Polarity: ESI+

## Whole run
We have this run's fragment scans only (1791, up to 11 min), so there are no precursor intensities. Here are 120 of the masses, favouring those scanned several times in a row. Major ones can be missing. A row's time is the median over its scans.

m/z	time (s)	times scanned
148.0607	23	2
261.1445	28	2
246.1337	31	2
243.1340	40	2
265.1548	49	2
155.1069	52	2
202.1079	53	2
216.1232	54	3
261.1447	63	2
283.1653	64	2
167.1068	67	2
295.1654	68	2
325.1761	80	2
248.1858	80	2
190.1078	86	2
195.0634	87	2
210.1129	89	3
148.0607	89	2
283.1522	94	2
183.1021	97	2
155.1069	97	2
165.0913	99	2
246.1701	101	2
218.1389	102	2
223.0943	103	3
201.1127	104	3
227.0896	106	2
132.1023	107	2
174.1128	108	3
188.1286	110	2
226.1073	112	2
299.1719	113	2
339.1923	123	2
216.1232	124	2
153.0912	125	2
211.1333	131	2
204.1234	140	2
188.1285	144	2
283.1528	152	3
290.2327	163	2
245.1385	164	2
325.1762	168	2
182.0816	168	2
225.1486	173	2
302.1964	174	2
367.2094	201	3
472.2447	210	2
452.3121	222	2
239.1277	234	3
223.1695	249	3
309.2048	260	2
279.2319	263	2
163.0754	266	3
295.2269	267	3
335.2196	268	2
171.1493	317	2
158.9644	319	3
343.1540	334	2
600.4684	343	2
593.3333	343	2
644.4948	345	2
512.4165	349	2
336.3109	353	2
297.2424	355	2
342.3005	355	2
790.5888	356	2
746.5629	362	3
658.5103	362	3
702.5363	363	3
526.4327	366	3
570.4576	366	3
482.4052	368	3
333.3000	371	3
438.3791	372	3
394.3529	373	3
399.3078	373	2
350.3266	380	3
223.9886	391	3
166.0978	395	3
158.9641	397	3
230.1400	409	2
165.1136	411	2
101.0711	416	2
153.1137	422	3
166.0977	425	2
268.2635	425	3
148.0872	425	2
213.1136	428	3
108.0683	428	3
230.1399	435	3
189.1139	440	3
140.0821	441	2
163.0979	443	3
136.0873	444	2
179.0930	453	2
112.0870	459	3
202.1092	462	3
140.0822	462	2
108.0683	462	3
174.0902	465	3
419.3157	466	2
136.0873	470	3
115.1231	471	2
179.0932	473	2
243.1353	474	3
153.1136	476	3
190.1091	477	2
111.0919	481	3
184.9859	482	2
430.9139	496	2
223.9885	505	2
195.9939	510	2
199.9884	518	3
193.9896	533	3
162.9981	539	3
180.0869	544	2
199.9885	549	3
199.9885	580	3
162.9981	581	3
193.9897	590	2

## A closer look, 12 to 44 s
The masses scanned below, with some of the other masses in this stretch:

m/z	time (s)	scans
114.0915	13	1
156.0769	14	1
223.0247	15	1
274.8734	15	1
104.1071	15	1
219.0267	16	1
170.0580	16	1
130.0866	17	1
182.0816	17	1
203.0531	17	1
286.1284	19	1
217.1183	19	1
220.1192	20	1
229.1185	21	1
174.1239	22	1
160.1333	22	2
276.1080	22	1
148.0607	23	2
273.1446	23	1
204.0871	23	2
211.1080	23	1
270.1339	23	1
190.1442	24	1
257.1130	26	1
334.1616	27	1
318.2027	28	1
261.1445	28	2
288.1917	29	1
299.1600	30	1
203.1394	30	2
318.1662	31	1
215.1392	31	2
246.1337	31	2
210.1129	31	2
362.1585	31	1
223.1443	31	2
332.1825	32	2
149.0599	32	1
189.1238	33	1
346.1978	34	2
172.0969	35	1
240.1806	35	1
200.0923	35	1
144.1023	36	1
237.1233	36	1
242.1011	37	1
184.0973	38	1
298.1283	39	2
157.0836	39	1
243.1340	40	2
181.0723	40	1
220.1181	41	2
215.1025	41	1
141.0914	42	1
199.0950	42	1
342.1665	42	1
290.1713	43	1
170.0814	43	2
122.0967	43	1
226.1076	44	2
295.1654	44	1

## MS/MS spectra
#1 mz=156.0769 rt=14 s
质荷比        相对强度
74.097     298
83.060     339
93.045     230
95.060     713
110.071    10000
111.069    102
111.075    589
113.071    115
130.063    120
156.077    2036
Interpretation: Best structure, with high confidence: histidine, NC(Cc1c[nH]cn1)C(=O)O (C6H9N3O2, [M+H]+). Class: Carboxylic acids and derivatives.
Possible structures for C6H9N3O2 [M+H]+ (probability): histidine, NC(Cc1c[nH]cn1)C(=O)O (91%); not listed (9%)

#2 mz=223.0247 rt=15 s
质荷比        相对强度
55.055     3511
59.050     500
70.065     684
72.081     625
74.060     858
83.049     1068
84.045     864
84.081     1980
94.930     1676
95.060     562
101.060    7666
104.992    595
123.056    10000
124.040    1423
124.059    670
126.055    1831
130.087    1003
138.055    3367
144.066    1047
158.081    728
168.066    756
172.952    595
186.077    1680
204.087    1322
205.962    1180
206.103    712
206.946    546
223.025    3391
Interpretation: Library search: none. No confident formula. Low-mass fragments fit 144.066 C6H10NO3+, 74.060 C3H8NO+.

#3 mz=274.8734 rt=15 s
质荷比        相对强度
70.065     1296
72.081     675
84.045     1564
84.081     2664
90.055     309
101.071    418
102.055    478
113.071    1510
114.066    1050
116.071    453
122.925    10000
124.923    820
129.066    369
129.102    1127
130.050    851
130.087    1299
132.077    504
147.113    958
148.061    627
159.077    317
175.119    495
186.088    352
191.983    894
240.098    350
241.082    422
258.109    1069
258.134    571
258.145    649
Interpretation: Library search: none. No confident formula. Low-mass fragments fit 72.081 C4H10N+, 70.065 C4H8N+.

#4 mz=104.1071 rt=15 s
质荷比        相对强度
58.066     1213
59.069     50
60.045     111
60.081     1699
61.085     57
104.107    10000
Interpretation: Best structure, with high confidence: Choline, C[N+](C)(C)CCO (C5H14NO, [M]+). Class: Organonitrogen compounds.
Possible structures for C5H14NO [M]+ (probability): Choline, C[N+](C)(C)CCO (97%); not listed (3%)

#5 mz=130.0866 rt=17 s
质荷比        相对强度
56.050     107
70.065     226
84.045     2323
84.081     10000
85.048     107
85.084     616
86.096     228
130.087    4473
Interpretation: Ion C6H12NO2+, likely [M+H]+ of C6H11NO2; structure open. Class: Carboxylic acids and derivatives.
Possible structures for C6H11NO2 [M+H]+ (probability): Pipecolic acid, O=C(O)C1CCCCN1 (35%); not listed (65%)

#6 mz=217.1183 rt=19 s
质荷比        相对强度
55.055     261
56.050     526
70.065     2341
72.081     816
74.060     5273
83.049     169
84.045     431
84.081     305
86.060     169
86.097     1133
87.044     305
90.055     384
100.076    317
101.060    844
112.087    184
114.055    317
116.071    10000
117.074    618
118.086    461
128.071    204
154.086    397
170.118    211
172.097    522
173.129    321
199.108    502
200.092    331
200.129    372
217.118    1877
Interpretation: Ion C9H17N2O4+, likely [M+H]+ of C9H16N2O4; structure open. Class: Carboxylic acids and derivatives.
Possible structures for C9H16N2O4 [M+H]+ (probability): H-thr-pro-oh, CC(O)C(N)C(=O)N1CCCC1C(=O)O (46%); not listed (54%)

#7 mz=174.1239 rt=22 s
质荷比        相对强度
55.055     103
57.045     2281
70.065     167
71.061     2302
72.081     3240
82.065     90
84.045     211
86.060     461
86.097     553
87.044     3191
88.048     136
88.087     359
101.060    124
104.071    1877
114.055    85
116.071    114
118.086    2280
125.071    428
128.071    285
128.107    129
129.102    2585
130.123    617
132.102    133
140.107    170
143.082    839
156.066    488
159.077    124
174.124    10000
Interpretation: Ion C7H16N3O2+, likely [M+H]+ of C7H15N3O2; structure open. Class: Carboxylic acids and derivatives.
Possible structures for C7H15N3O2 [M+H]+ (probability): CN=C(N)NC(C(=O)O)C(C)C (in silico) (5%); CN=C(NC)NCCCC(=O)O (in silico) (4%); NIO, CC(=N)NCCCC(N)C(=O)O (4%); not listed (87%)

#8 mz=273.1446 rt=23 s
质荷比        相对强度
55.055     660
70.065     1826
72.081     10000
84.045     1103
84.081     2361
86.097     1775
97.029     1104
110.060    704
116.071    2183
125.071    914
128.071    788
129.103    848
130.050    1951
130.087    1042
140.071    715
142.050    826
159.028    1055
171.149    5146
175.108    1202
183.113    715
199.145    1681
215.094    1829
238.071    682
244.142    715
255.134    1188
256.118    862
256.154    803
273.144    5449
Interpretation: Ion C12H21N2O5+, likely [M+H]+ of C12H20N2O5; structure open.

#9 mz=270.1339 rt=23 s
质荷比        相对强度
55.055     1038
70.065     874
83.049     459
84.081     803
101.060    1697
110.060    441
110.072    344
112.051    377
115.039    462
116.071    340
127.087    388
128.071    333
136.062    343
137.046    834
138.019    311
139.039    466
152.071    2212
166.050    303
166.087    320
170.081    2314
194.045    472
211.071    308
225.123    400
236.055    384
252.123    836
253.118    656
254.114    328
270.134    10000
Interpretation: The ion is C13H20NO5+. Another ion of the same compound would help confirm this.

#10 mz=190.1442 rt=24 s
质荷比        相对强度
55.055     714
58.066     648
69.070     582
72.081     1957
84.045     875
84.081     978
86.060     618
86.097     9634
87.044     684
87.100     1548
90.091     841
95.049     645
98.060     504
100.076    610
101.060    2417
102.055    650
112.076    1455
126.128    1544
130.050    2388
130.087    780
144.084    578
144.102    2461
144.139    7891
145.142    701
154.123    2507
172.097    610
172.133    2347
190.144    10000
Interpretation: Ion C9H20NO3+, likely [M+H]+ of C9H19NO3; structure open.

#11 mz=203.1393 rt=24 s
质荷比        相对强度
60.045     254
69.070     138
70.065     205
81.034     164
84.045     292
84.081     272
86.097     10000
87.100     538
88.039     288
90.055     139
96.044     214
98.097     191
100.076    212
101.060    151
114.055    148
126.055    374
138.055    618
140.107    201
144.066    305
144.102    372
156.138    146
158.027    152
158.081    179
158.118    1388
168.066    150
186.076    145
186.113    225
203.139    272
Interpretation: The ion is C9H19N2O3+. Class: Carboxylic acids and derivatives.

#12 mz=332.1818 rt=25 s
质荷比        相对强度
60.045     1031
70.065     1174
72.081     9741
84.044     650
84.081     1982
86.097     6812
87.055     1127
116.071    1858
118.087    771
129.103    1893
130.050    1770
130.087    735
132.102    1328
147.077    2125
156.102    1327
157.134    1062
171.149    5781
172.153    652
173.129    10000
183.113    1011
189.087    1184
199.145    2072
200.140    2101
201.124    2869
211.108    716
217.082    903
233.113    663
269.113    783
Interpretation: Ion C14H26N3O6+, likely [M+H]+ of C14H25N3O6; structure open.
Possible structures for C14H25N3O6 [M+H]+ (probability): Val-Val-Asp, CC(C)C(N)C(=O)NC(C(=O)NC(CC(=O)O)C(=O)O)C(C)C (16%); not listed (84%)

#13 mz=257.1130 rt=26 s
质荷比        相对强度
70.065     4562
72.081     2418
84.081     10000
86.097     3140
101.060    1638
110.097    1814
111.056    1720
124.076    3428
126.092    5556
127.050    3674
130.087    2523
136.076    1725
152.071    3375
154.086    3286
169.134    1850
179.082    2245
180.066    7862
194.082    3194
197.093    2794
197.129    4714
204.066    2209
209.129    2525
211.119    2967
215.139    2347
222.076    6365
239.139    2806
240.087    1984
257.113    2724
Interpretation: The ion is C11H17N2O5+.

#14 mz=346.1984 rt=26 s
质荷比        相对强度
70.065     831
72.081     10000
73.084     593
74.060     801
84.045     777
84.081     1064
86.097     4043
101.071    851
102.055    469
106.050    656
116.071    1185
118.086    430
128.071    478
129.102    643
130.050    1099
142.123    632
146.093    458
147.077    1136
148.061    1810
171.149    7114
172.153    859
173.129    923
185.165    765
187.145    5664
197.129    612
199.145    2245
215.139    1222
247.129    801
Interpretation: Tentatively Val-Val-Glu, CC(C)C(N)C(=O)NC(C(=O)NC(CCC(=O)O)C(=O)O)C(C)C or a related isomer (C15H27N3O6, [M+H]+).

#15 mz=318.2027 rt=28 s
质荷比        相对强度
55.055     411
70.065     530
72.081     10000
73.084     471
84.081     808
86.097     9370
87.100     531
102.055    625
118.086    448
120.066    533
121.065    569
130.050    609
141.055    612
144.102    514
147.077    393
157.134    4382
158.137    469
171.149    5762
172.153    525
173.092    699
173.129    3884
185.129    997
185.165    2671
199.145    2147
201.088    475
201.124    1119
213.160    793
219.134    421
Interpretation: Ion C14H28N3O5+, likely [M+H]+ of C14H27N3O5; structure open. Class: Polypeptides.

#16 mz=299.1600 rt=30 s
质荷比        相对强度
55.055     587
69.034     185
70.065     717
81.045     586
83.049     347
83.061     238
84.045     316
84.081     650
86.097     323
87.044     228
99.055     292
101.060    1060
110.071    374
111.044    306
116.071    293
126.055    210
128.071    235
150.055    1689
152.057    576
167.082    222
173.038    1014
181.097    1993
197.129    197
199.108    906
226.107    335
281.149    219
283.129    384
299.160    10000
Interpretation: Tentative composition C14H23N2O5+. Another ion of the same compound would help confirm this.

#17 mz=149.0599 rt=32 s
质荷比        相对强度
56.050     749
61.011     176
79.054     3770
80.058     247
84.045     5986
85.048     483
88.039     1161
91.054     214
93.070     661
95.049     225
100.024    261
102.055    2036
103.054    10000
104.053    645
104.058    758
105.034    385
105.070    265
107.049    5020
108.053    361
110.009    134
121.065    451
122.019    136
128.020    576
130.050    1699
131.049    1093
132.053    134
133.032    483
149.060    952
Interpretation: Ion C9H9O2+, likely [M+H]+ of C9H8O2; structure open.

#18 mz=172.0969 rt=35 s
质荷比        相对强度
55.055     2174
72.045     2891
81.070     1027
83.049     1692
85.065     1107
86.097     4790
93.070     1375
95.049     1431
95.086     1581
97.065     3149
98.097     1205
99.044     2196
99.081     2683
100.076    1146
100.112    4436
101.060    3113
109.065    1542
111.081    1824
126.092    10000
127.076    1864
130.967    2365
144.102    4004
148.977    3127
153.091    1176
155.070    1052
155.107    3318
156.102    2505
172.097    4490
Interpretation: The ion is C8H14NO3+.

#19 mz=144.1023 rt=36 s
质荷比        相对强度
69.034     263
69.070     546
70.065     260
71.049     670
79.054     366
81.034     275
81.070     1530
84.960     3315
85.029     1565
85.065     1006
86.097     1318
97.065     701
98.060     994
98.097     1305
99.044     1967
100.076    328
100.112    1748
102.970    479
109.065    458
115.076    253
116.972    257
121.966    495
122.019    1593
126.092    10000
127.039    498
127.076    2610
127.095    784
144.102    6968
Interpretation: The ion is C7H14NO2+.

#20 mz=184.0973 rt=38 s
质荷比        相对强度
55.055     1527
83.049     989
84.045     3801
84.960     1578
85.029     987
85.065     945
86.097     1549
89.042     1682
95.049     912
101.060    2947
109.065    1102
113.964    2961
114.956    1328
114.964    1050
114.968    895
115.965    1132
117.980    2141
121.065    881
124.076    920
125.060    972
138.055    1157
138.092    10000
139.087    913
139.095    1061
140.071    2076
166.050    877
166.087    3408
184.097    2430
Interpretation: The ion is C9H14NO3+.

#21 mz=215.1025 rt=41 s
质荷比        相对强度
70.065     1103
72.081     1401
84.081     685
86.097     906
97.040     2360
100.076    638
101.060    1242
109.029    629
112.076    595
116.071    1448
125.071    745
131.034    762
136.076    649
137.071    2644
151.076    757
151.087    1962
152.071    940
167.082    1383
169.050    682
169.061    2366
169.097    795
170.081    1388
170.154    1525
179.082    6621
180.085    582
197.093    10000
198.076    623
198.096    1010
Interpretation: Ion C9H15N2O4+, likely [M+H]+ of C9H14N2O4; structure open.
Possible structures for C9H14N2O4 [M+H]+ (probability): O=C(O)CCCC1OCC2NC(=O)NC21 (in silico) (9%); O=C1NC(O)C=CN1C1CCC(CO)O1 (4%); O=C(O)CCC1(C2CC2)NC(O)NC1=O (3%); not listed (84%)

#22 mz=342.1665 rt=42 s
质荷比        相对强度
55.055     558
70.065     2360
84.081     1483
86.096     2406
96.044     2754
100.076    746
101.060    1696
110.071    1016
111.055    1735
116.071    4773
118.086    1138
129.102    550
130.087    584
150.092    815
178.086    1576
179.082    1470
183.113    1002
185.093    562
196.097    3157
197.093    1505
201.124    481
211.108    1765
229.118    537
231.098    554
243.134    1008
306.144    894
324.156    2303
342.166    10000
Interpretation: Best formula C15H23N3O6 as [M+H]+; not identified further.

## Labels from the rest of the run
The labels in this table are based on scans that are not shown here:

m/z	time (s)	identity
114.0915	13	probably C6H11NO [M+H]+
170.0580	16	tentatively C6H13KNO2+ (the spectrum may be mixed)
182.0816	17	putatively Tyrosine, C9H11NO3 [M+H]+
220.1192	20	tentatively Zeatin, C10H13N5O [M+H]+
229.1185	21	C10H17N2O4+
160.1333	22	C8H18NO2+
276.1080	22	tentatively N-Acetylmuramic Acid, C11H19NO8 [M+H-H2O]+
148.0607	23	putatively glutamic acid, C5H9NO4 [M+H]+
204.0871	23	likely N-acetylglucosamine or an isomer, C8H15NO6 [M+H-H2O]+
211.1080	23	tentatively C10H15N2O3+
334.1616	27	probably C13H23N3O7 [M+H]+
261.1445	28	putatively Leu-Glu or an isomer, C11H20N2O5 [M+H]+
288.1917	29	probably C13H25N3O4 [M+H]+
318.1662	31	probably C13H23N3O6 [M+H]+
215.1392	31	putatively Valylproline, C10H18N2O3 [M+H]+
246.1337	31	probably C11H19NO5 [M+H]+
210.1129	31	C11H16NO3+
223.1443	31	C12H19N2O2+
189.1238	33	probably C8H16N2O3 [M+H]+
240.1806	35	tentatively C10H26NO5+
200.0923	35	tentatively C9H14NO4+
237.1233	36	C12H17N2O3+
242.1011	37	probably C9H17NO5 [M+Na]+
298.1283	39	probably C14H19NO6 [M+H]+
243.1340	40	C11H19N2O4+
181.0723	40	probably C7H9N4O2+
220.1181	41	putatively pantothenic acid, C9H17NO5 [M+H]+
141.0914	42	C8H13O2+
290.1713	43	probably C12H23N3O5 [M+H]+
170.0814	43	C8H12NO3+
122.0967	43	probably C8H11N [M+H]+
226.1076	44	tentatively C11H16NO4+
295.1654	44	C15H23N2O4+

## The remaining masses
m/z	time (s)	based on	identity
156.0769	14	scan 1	histidine, C6H9N3O2 [M+H]+
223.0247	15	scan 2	not assigned
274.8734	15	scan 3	not assigned
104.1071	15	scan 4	Choline, C5H14NO [M]+
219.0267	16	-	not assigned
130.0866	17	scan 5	probably C6H11NO2 [M+H]+
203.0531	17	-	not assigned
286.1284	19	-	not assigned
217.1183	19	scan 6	probably C9H16N2O4 [M+H]+
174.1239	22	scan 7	probably C7H15N3O2 [M+H]+
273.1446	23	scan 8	probably C12H20N2O5 [M+H]+
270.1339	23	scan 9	probably C13H20NO5+
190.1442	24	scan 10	probably C9H19NO3 [M+H]+
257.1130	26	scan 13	C11H17N2O5+
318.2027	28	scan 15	probably C14H27N3O5 [M+H]+
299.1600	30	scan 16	tentatively C14H23N2O5+
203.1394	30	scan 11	C9H19N2O3+
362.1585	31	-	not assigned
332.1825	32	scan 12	probably C14H25N3O6 [M+H]+
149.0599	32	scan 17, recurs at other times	probably C9H8O2 [M+H]+ (perhaps background, or a peak's tail)
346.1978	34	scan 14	tentatively Val-Val-Glu or an isomer, C15H27N3O6 [M+H]+
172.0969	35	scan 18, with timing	probably [M+H-NH3]+ of the molecule that gives 189.1238 (C8H16N2O3)
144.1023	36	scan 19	C7H14NO2+
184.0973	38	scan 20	C9H14NO3+
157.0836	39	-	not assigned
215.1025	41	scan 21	probably C9H14N2O4 [M+H]+
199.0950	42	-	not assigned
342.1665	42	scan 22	probably C15H23N3O6 [M+H]+

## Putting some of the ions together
- At 33 s, 2 masses probably come from one molecule, C8H16N2O3: 189.1238 [M+H]+ and 172.0969 [M+H-NH3]+.